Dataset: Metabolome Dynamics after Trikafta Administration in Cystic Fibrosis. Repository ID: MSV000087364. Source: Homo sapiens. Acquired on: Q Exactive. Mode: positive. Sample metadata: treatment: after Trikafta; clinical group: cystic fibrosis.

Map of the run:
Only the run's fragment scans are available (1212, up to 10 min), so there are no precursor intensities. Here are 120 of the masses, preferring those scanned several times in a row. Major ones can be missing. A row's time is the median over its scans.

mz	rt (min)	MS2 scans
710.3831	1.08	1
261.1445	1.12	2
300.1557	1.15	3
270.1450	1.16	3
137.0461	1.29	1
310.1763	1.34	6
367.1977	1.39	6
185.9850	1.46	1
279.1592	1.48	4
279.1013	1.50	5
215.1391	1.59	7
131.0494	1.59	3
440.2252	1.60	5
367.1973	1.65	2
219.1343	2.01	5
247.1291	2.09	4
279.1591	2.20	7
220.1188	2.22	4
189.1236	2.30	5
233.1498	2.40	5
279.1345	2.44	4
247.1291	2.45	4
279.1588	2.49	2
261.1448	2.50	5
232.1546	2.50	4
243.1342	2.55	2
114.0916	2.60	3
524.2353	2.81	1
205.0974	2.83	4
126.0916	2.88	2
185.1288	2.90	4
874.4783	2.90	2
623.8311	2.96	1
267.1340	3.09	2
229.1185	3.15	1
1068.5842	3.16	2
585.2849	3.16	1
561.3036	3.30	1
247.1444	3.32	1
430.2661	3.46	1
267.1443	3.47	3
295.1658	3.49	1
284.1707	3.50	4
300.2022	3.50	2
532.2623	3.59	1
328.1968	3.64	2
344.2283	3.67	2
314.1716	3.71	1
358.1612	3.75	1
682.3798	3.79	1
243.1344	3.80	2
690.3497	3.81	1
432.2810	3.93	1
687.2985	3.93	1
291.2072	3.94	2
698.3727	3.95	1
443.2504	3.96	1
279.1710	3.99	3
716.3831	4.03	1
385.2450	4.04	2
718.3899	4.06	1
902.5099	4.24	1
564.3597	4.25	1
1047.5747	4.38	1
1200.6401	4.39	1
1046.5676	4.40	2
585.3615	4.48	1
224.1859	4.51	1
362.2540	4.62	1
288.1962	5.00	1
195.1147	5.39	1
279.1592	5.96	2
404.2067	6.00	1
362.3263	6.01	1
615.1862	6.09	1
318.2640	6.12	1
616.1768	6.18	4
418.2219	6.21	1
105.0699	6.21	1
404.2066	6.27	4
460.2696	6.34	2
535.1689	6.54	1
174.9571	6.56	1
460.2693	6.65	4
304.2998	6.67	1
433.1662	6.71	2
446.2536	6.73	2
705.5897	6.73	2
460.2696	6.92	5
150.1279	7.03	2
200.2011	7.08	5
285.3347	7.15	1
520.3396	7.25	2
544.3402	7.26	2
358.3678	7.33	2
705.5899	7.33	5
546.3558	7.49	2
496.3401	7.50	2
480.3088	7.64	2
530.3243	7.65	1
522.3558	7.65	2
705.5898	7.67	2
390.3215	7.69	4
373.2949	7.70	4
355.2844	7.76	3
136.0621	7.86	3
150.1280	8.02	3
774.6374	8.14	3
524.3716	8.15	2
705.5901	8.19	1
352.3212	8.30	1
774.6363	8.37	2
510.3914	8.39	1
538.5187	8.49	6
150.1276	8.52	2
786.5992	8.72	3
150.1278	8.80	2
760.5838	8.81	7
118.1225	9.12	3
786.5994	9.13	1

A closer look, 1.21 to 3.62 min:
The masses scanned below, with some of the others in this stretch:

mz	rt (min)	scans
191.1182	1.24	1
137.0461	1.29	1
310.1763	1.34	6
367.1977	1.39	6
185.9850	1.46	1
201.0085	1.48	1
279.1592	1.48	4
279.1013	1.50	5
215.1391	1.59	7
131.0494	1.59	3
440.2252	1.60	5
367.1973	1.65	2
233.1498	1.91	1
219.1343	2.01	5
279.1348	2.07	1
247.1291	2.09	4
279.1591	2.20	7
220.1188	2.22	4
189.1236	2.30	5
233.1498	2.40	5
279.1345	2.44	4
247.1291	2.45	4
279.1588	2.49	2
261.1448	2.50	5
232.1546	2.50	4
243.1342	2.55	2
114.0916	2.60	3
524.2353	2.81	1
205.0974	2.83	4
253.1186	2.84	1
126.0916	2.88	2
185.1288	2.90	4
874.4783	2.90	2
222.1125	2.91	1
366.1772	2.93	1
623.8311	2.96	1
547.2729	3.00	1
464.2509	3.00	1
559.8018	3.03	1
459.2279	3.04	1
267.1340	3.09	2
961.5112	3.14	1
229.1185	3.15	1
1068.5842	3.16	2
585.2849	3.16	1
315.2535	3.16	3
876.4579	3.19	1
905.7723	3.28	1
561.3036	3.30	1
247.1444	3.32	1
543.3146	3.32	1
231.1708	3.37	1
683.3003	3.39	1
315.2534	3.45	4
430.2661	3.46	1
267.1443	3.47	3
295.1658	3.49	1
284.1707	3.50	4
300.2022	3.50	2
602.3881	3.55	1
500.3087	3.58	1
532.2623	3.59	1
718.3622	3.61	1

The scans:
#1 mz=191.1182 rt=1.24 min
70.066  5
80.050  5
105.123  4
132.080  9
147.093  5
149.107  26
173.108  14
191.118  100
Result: Tentatively N-Acetylnornicotine, CC(=O)N1CCCC1c1cccnc1 (C11H14N2O, [M+H]+). Likely class: Pyridines and derivatives.
Candidates for C11H14N2O [M+H]+, with the chance of each: N-Acetylnornicotine, CC(=O)N1CCCC1c1cccnc1, p=66% | something else, p=34%
Peak assignments: 191.118: C11H15N2O+ (precursor) | 173.108: C11H13N2+ loss of H2O | 149.107: C9H13N2+ loss of C2H2O | 132.080: C9H10N+ loss of C2H5NO | 80.050: C5H6N+ | 70.066: C4H8N+

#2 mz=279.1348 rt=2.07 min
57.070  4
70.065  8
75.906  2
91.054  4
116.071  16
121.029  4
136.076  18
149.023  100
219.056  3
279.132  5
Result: Ion C14H19N2O4+, likely [M+H]+ of C14H18N2O4; structure open.
Candidates for C14H18N2O4 [M+H]+, with the chance of each: tyrosyl-proline, NC(Cc1ccc(O)cc1)C(=O)N1CCCC1C(=O)O, p=26% | something else, p=74%
Peak assignments: 279.132: C14H19N2O4+ (precursor) | 149.023: C8H5O3+ | 136.076: C8H10NO+ | 116.071: C5H10NO2+ | 70.065: C4H8N+

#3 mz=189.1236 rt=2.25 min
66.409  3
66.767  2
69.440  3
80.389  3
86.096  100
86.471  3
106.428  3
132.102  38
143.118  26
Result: Ion C8H17N2O3+, likely [M+H]+ of C8H16N2O3; structure open. Likely class: Carboxylic acids and derivatives.
Candidates for C8H16N2O3 [M+H]+, with the chance of each: Gly-Ile, CCC(C)C(NC(=O)CN)C(=O)O, p=16% | Gly-Leu, CC(C)CC(NC(=O)CN)C(=O)O, p=12% | something else, p=72%
Peak assignments: 143.118: C7H15N2O+ loss of CH2O2 | 132.102: C6H14NO2+ loss of C2H3NO | 86.096: C5H12N+

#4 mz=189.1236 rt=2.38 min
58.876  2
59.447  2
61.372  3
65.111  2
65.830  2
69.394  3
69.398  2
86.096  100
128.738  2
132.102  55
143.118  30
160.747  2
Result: Ion C8H17N2O3+, likely [M+H]+ of C8H16N2O3; structure open. Likely class: Carboxylic acids and derivatives.
Candidates for C8H16N2O3 [M+H]+, with the chance of each: Gly-Ile, CCC(C)C(NC(=O)CN)C(=O)O, p=16% | Gly-Leu, CC(C)CC(NC(=O)CN)C(=O)O, p=12% | something else, p=72%
Peak assignments: 143.118: C7H15N2O+ loss of CH2O2 | 132.102: C6H14NO2+ loss of C2H3NO | 86.096: C5H12N+

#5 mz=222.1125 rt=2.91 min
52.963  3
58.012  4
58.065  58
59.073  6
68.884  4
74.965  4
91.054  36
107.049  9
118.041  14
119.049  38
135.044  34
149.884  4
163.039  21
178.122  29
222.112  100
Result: The ion is C12H16NO3+.
Peak assignments: 222.112: C12H16NO3+ (precursor) | 178.122: C11H16NO+ loss of CO2 | 163.039: C9H7O3+ loss of C3H9N | 135.044: C8H7O2+ loss of C4H9NO | 119.049: C8H7O+ | 118.041: C8H6O+• | 107.049: C7H7O+ | 91.054: C7H7+ | 58.065: C3H8N+

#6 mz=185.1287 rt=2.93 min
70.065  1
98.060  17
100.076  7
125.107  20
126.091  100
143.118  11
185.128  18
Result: The ion is C9H17N2O2+. Likely class: Pyrrolidines.
Peak assignments: 185.128: C9H17N2O2+ (precursor) | 143.118: C7H15N2O+ loss of C2H2O | 126.091: C7H12NO+ loss of C2H5NO | 125.107: C7H13N2+ loss of C2H4O2 | 100.076: C5H10NO+ loss of C4H7NO | 98.060: C5H8NO+ loss of C4H9NO

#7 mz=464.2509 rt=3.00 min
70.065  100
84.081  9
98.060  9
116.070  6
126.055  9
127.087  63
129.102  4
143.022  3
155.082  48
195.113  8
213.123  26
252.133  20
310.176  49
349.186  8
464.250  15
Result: [M+H]+ of C22H33N5O6; probably NCC(=O)N1CCCC1C(=O)N1CCCC1C(=O)N1CCCC1C(=O)N1CCCC1C(=O)O or a near isomer. Likely class: Polypeptides.
Peak assignments: 464.250: C22H34N5O6+ (precursor) | 349.186: C17H25N4O4+ | 310.176: C15H24N3O4+ | 213.123: C10H17N2O3+ | 195.113: C10H15N2O2+ | 155.082: C7H11N2O2+ | 129.102: C6H13N2O+ | 127.087: C6H11N2O+ | 126.055: C6H8NO2+ | 116.070: C5H10NO2+ | 98.060: C5H8NO+ | 84.081: C5H10N+ | 70.065: C4H8N+

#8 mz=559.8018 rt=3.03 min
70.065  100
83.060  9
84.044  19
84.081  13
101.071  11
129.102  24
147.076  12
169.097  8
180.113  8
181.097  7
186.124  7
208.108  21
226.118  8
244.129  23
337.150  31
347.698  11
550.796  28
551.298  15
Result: Fragments with one fitting formula: 169.097 C8H13N2O2+, 147.076 C5H11N2O3+, 129.102 C6H13N2O+, 101.071 C4H9N2O+, 84.081 C5H10N+, 84.044 C4H6NO+, 83.060 C4H7N2+, 70.065 C4H8N+. Possible markers: 84.044 (glutamate or glutamine fragment), 70.065 (proline immonium).

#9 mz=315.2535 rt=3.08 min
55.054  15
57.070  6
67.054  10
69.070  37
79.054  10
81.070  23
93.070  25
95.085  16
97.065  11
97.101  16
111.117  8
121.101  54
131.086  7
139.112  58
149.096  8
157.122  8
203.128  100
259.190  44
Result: Dibutyl sebacate, C18H34O4, [M+H]+, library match (level 2). SMILES C(CCCCCCC(=O)OCCCC)CC(=O)OCCCC. Compound class: Fatty Acyls.
Peak assignments: 259.190: C14H27O4+ loss of C4H8 | 203.128: C10H19O4+ | 157.122: C9H17O2+ | 149.096: C10H13O+ | 139.112: C9H15O+ | 131.086: C10H11+ | 121.101: C9H13+ | 111.117: C8H15+ | 97.101: C7H13+ | 97.065: C6H9O+ | 95.085: C7H11+ | 93.070: C7H9+ | 81.070: C6H9+ | 79.054: C6H7+ | 69.070: C5H9+ | 67.054: C5H7+ | 57.070: C4H9+ | 55.054: C4H7+

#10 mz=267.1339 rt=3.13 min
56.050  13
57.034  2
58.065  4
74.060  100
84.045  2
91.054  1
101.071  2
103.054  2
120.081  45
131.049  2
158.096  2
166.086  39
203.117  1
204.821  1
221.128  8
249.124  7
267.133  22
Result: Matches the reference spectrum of H-Thr-Phe-OH. Formula C13H18N2O4, ion [M+H]+, structure CC(O)C(N)C(=O)NC(Cc1ccccc1)C(=O)O. Belongs to Carboxylic acids and derivatives.
Peak assignments: 267.133: C13H19N2O4+ (precursor) | 249.124: C13H17N2O3+ loss of H2O | 221.128: C12H17N2O2+ loss of CH2O2 | 203.117: C12H15N2O+ loss of CH2O2 + H2O | 166.086: C9H12NO2+ | 158.096: C11H12N+ | 131.049: C9H7O+ | 120.081: C8H10N+ phenylalanine immonium | 101.071: C4H9N2O+ | 91.054: C7H7+ benzyl/tropylium | 84.045: C4H6NO+ | 74.060: C3H8NO+ | 58.065: C3H8N+ | 57.034: C3H5O+ | 56.050: C3H6N+

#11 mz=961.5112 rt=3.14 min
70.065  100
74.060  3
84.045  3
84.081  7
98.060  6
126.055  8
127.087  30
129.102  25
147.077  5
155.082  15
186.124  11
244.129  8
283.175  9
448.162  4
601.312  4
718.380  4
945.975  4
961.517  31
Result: Fragments with one fitting formula: 155.082 C7H11N2O2+, 147.077 C5H11N2O3+, 129.102 C6H13N2O+, 127.087 C6H11N2O+, 126.055 C6H8NO2+, 98.060 C5H8NO+, 84.081 C5H10N+, 70.065 C4H8N+. Possible markers: 70.065 (proline immonium).

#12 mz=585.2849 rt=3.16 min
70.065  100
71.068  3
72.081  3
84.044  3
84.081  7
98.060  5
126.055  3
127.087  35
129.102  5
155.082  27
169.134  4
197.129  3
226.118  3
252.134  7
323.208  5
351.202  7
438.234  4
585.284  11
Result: Fragments with one fitting formula: 155.082 C7H11N2O2+, 127.087 C6H11N2O+, 84.081 C5H10N+, 70.065 C4H8N+. Possible markers: 70.065 (proline immonium). Formula candidates: C20H41N8O12+ 0.19.

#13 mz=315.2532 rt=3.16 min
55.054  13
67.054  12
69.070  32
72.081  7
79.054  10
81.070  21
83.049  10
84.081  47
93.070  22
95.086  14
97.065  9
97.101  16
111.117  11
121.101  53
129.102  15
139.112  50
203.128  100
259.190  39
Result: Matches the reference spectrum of Dibutyl sebacate. Formula C18H34O4, ion [M+H]+, structure CCCCOC(=O)CCCCCCCCC(=O)OCCCC. Class: Lipids and lipid-like molecules > Fatty Acyls.
Peak assignments: 259.190: C14H27O4+ loss of C4H8 | 203.128: C10H19O4+ | 139.112: C9H15O+ | 121.101: C9H13+ | 111.117: C8H15+ | 97.101: C7H13+ | 97.065: C6H9O+ | 95.086: C7H11+ | 93.070: C7H9+ | 83.049: C5H7O+ | 81.070: C6H9+ | 79.054: C6H7+ | 69.070: C5H9+ | 67.054: C5H7+ | 55.054: C4H7+

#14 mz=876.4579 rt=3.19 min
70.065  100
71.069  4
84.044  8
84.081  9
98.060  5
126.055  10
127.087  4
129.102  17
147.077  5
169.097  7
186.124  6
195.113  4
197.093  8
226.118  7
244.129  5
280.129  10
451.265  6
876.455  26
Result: Fragments with one fitting formula: 169.097 C8H13N2O2+, 129.102 C6H13N2O+, 126.055 C6H8NO2+, 98.060 C5H8NO+, 84.081 C5H10N+, 84.044 C4H6NO+, 70.065 C4H8N+. Possible markers: 70.065 (proline immonium).

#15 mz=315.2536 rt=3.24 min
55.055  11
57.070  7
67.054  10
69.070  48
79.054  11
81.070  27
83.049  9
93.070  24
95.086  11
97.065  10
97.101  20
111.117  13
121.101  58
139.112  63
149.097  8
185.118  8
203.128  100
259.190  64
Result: C18H34O4, seen as [M+H]+. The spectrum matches Dibutyl sebacate, CCCCOC(=O)CCCCCCCCC(=O)OCCCC (MSI level 2). Belongs to Lipids and lipid-like molecules > Fatty Acyls.
Peak assignments: 259.190: C14H27O4+ loss of C4H8 | 203.128: C10H19O4+ | 185.118: C10H17O3+ | 149.097: C10H13O+ | 139.112: C9H15O+ | 121.101: C9H13+ | 111.117: C8H15+ | 97.101: C7H13+ | 97.065: C6H9O+ | 95.086: C7H11+ | 93.070: C7H9+ | 83.049: C5H7O+ | 81.070: C6H9+ | 79.054: C6H7+ | 69.070: C5H9+ | 67.054: C5H7+ | 57.070: C4H9+ | 55.055: C4H7+

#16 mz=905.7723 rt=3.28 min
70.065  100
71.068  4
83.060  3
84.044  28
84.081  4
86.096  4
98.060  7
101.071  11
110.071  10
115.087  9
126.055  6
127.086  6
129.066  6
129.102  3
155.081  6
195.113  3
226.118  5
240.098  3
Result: Fragments with one fitting formula: 155.081 C7H11N2O2+, 129.066 C5H9N2O2+, 127.086 C6H11N2O+, 126.055 C6H8NO2+, 115.087 C5H11N2O+, 110.071 C5H8N3+, 101.071 C4H9N2O+, 98.060 C5H8NO+, 84.044 C4H6NO+, 70.065 C4H8N+. Possible markers: 84.044 (glutamate or glutamine fragment), 70.065 (proline immonium).

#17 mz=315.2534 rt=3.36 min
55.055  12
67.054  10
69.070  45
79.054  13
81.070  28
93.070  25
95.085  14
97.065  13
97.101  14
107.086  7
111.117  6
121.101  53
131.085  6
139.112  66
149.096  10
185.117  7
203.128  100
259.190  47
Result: C18H34O4, seen as [M+H]+. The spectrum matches Dibutyl sebacate, CCCCOC(=O)CCCCCCCCC(=O)OCCCC (MSI level 2). Belongs to Fatty Acyls.
Peak assignments: 259.190: C14H27O4+ loss of C4H8 | 203.128: C10H19O4+ | 185.117: C10H17O3+ | 149.096: C10H13O+ | 139.112: C9H15O+ | 131.085: C10H11+ | 121.101: C9H13+ | 111.117: C8H15+ | 107.086: C8H11+ | 97.101: C7H13+ | 97.065: C6H9O+ | 95.085: C7H11+ | 93.070: C7H9+ | 81.070: C6H9+ | 79.054: C6H7+ | 69.070: C5H9+ | 67.054: C5H7+ | 55.055: C4H7+

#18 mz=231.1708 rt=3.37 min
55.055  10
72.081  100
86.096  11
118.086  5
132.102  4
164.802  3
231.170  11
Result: Ion C11H23N2O3+, likely [M+H]+ of C11H22N2O3; structure open. Likely class: Carboxylic acids and derivatives.
Candidates for C11H22N2O3 [M+H]+, with the chance of each: Valylleucine, CC(C)CC(NC(=O)C(N)C(C)C)C(=O)O, p=8% | ValylIsoleucine, CCC(C)C(NC(=O)C(N)C(C)C)C(=O)O, p=5% | something else, p=87%
Peak assignments: 231.170: C11H23N2O3+ (precursor) | 132.102: C6H14NO2+ loss of C5H9NO | 118.086: C5H12NO2+ | 86.096: C5H12N+ | 72.081: C4H10N+ | 55.055: C4H7+

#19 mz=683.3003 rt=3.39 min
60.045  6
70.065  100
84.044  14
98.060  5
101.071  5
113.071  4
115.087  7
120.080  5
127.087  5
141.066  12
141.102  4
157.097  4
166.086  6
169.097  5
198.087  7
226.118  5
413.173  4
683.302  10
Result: Tentative composition C28H43N8O12+.
Peak assignments: 683.302: C28H43N8O12+ (precursor) | 413.173: C11H25N8O9+ | 226.118: C10H16N3O3+ | 198.087: C8H12N3O3+ | 169.097: C8H13N2O2+ | 166.086: C9H12NO2+ | 157.097: C7H13N2O2+ | 141.102: C7H13N2O+ | 141.066: C6H9N2O2+ | 127.087: C6H11N2O+ | 120.080: C8H10N+ | 115.087: C5H11N2O+ | 113.071: C5H9N2O+ | 101.071: C4H9N2O+ | 98.060: C5H8NO+ | 84.044: C4H6NO+ | 70.065: C4H8N+ | 60.045: C2H6NO+

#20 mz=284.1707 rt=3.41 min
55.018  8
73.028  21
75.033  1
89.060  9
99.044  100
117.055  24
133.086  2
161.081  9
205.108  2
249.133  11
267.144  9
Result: Ion C11H26NO7+, likely [M+NH4]+ of C11H22O7; structure open.
Candidates for C11H22O7 [M+NH4]+, with the chance of each: O=C(O)CCOCCOCCOCCOCCO (in silico), p=10% | O=C(CCOCCOCCOCCO)OCCO (in silico), p=5% | something else, p=85%
Peak assignments: 267.144: C11H23O7+ loss of NH3 | 249.133: C11H21O6+ loss of H2O + NH3 | 117.055: C5H9O3+ | 99.044: C5H7O2+ | 89.060: C4H9O2+ | 73.028: C3H5O2+ | 55.018: C3H3O+

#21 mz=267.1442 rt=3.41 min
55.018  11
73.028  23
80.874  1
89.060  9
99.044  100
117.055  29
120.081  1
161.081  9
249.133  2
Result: Elutes with scan 20, and together they fit one molecule, C11H22O7, as [M+NH4]+ there and [M+H]+ here. The ion is then C11H23O7+.
Candidates for C11H22O7 [M+H]+, with the chance of each: O=C(O)CCOCCOCCOCCOCCO (in silico), p=4% | O=C(CCO)OCCOCCOCCOCCO (in silico), p=3% | O=C(CCOCCO)OCCOCCOCCO (in silico), p=3% | something else, p=90%
Peak assignments: 161.081: C7H13O4+ | 117.055: C5H9O3+ | 99.044: C5H7O2+ | 89.060: C4H9O2+ | 73.028: C3H5O2+ | 55.018: C3H3O+

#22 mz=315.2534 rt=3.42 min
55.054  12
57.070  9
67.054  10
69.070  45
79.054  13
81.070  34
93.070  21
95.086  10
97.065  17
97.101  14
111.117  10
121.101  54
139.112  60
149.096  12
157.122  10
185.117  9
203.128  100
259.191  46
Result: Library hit: Dibutyl sebacate; C18H34O4; [M+H]+; CCCCOC(=O)CCCCCCCCC(=O)OCCCC. (Lipids and lipid-like molecules > Fatty Acyls).
Peak assignments: 259.191: C14H27O4+ loss of C4H8 | 203.128: C10H19O4+ | 185.117: C10H17O3+ | 157.122: C9H17O2+ | 149.096: C10H13O+ | 139.112: C9H15O+ | 121.101: C9H13+ | 111.117: C8H15+ | 97.101: C7H13+ | 97.065: C6H9O+ | 95.086: C7H11+ | 93.070: C7H9+ | 81.070: C6H9+ | 79.054: C6H7+ | 69.070: C5H9+ | 67.054: C5H7+ | 57.070: C4H9+ | 55.054: C4H7+

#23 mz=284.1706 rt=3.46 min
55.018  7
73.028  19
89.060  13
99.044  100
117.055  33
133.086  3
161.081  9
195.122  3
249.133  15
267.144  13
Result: The ion is C11H26NO7+.
Peak assignments: 267.144: C11H23O7+ loss of NH3 | 249.133: C11H21O6+ loss of H2O + NH3 | 117.055: C5H9O3+ | 99.044: C5H7O2+ | 89.060: C4H9O2+ | 73.028: C3H5O2+ | 55.018: C3H3O+

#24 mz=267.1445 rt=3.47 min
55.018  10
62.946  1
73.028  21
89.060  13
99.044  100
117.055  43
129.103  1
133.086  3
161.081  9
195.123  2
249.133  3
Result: Appears at about the same time as scan 20, and together they fit one molecule, C11H22O7, as [M+NH4]+ there and [M+H]+ here. That would make the ion C11H23O7+.
Candidates for C11H22O7 [M+H]+, with the chance of each: O=C(O)CCOCCOCCOCCOCCO (in silico), p=4% | O=C(CCO)OCCOCCOCCOCCO (in silico), p=3% | O=C(CCOCCO)OCCOCCOCCO (in silico), p=3% | something else, p=90%
Peak assignments: 161.081: C7H13O4+ | 117.055: C5H9O3+ | 99.044: C5H7O2+ | 89.060: C4H9O2+ | 73.028: C3H5O2+ | 55.018: C3H3O+

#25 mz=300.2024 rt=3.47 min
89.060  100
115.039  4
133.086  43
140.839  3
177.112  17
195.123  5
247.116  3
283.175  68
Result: Best structure, with high confidence: Hexaethylene glycol, OCCOCCOCCOCCOCCOCCO (C12H26O7, [M+NH4]+). Likely class: Organooxygen compounds.
Candidates for C12H26O7 [M+NH4]+, with the chance of each: Hexaethylene glycol, OCCOCCOCCOCCOCCOCCO, p=94% | something else, p=6%
Peak assignments: 283.175: C12H27O7+ loss of NH3 | 195.123: C8H19O5+ | 133.086: C6H13O3+ | 89.060: C4H9O2+

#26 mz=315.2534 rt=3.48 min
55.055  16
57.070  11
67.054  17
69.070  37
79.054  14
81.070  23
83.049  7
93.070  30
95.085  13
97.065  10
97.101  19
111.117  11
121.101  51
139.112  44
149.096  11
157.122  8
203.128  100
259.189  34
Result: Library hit: Dibutyl sebacate; C18H34O4; [M+H]+; CCCCOC(=O)CCCCCCCCC(=O)OCCCC. Compound class: Fatty Acyls.
Peak assignments: 203.128: C10H19O4+ | 157.122: C9H17O2+ | 149.096: C10H13O+ | 139.112: C9H15O+ | 121.101: C9H13+ | 111.117: C8H15+ | 97.101: C7H13+ | 97.065: C6H9O+ | 95.085: C7H11+ | 93.070: C7H9+ | 83.049: C5H7O+ | 81.070: C6H9+ | 79.054: C6H7+ | 69.070: C5H9+ | 67.054: C5H7+ | 57.070: C4H9+ | 55.055: C4H7+

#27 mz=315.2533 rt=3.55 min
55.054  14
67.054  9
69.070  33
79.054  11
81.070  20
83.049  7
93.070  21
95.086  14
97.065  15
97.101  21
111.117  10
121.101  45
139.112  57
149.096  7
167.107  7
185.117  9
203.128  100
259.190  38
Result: Neutral formula C18H34O4 ([M+H]+); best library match Dibutyl sebacate, SMILES O(CCCC)C(=O)CCCCCCCCC(=O)OCCCC. (Lipids and lipid-like molecules > Fatty Acyls).
Peak assignments: 259.190: C14H27O4+ loss of C4H8 | 203.128: C10H19O4+ | 185.117: C10H17O3+ | 167.107: C10H15O2+ | 149.096: C10H13O+ | 139.112: C9H15O+ | 121.101: C9H13+ | 111.117: C8H15+ | 97.101: C7H13+ | 97.065: C6H9O+ | 95.086: C7H11+ | 93.070: C7H9+ | 83.049: C5H7O+ | 81.070: C6H9+ | 79.054: C6H7+ | 69.070: C5H9+ | 67.054: C5H7+ | 55.054: C4H7+

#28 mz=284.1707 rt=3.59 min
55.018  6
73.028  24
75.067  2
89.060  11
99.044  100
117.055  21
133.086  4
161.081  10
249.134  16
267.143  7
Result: The ion is C11H26NO7+.
Peak assignments: 267.143: C11H23O7+ loss of NH3 | 249.134: C11H21O6+ loss of H2O + NH3 | 117.055: C5H9O3+ | 99.044: C5H7O2+ | 89.060: C4H9O2+ | 73.028: C3H5O2+ | 55.018: C3H3O+

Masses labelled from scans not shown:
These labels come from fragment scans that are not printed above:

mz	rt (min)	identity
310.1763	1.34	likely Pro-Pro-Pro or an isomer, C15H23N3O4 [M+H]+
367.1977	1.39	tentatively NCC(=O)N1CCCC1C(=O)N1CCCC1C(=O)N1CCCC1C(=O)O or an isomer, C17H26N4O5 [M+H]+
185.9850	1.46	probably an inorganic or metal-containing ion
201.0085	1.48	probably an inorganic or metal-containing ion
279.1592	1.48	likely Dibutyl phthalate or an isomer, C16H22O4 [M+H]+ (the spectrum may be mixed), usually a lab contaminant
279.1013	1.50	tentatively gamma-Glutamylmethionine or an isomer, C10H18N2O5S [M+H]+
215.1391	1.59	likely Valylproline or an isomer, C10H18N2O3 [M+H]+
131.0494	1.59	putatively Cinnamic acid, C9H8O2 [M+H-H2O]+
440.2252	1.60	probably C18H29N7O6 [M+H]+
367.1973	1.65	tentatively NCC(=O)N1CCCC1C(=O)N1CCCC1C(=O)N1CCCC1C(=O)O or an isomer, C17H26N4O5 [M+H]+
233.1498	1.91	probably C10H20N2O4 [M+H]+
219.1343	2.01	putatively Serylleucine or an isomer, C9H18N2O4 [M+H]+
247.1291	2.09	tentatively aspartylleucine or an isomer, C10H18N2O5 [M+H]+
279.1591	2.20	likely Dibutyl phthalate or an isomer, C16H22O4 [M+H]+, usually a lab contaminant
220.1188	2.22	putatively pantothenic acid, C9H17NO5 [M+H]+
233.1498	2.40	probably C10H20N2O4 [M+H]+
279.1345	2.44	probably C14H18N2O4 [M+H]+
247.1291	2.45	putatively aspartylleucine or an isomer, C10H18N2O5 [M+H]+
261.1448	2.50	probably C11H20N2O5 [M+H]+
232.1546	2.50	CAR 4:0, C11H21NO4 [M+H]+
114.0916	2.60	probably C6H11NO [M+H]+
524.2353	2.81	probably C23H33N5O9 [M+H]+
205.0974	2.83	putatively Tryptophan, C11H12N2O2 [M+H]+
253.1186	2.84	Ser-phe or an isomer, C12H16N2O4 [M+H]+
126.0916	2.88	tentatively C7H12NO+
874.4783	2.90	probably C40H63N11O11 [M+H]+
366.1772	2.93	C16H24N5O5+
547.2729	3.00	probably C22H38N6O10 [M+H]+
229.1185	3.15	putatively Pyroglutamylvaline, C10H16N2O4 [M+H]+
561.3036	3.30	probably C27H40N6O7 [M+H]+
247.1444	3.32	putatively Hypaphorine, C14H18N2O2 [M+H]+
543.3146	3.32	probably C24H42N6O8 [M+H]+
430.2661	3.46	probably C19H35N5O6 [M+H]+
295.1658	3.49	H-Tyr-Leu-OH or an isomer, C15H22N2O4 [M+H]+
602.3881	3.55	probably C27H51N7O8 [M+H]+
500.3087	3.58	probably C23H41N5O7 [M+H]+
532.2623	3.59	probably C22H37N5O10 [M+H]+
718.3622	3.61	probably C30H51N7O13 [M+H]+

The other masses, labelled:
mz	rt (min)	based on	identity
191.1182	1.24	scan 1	tentatively N-Acetylnornicotine, C11H14N2O [M+H]+
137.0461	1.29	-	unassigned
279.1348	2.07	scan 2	probably C14H18N2O4 [M+H]+
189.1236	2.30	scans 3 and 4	probably C8H16N2O3 [M+H]+
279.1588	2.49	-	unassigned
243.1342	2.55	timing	probably [M+H-H2O]+ of the molecule that gives 261.1448 (C11H20N2O5)
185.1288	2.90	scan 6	C9H17N2O2+
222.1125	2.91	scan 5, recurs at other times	C12H16NO3+ (perhaps background, or a peak's tail)
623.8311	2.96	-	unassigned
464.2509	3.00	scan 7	likely NCC(=O)N1CCCC1C(=O)N1CCCC1C(=O)N1CCCC1C(=O)N1CCCC1C(=O)O or an isomer, C22H33N5O6 [M+H]+
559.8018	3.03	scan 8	unassigned
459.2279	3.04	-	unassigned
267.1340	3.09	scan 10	putatively H-Thr-Phe-OH, C13H18N2O4 [M+H]+
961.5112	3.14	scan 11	unassigned
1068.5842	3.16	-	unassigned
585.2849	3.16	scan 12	unassigned
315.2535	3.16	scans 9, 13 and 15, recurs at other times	putatively Dibutyl sebacate, C18H34O4 [M+H]+, usually a lab contaminant (perhaps background, or a peak's tail)
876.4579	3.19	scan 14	unassigned
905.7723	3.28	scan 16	unassigned
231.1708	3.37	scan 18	probably C11H22N2O3 [M+H]+
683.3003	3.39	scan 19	tentatively C28H43N8O12+
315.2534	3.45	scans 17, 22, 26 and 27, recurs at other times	putatively Dibutyl sebacate, C18H34O4 [M+H]+, usually a lab contaminant (perhaps background, or a peak's tail)
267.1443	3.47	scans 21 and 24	probably C11H22O7 [M+H]+
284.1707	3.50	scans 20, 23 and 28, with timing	probably [M+NH4]+ of the molecule that gives 267.1443 (C11H22O7)
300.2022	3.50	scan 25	Hexaethylene glycol, C12H26O7 [M+NH4]+, usually a lab contaminant

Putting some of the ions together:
- At 2.50 min, 2 masses probably come from one molecule, C11H20N2O5: 261.1448 [M+H]+ and 243.1342 [M+H-H2O]+.
- At 3.47 min, 2 masses probably come from one molecule, C11H22O7: 267.1443 [M+H]+ and 284.1707 [M+NH4]+.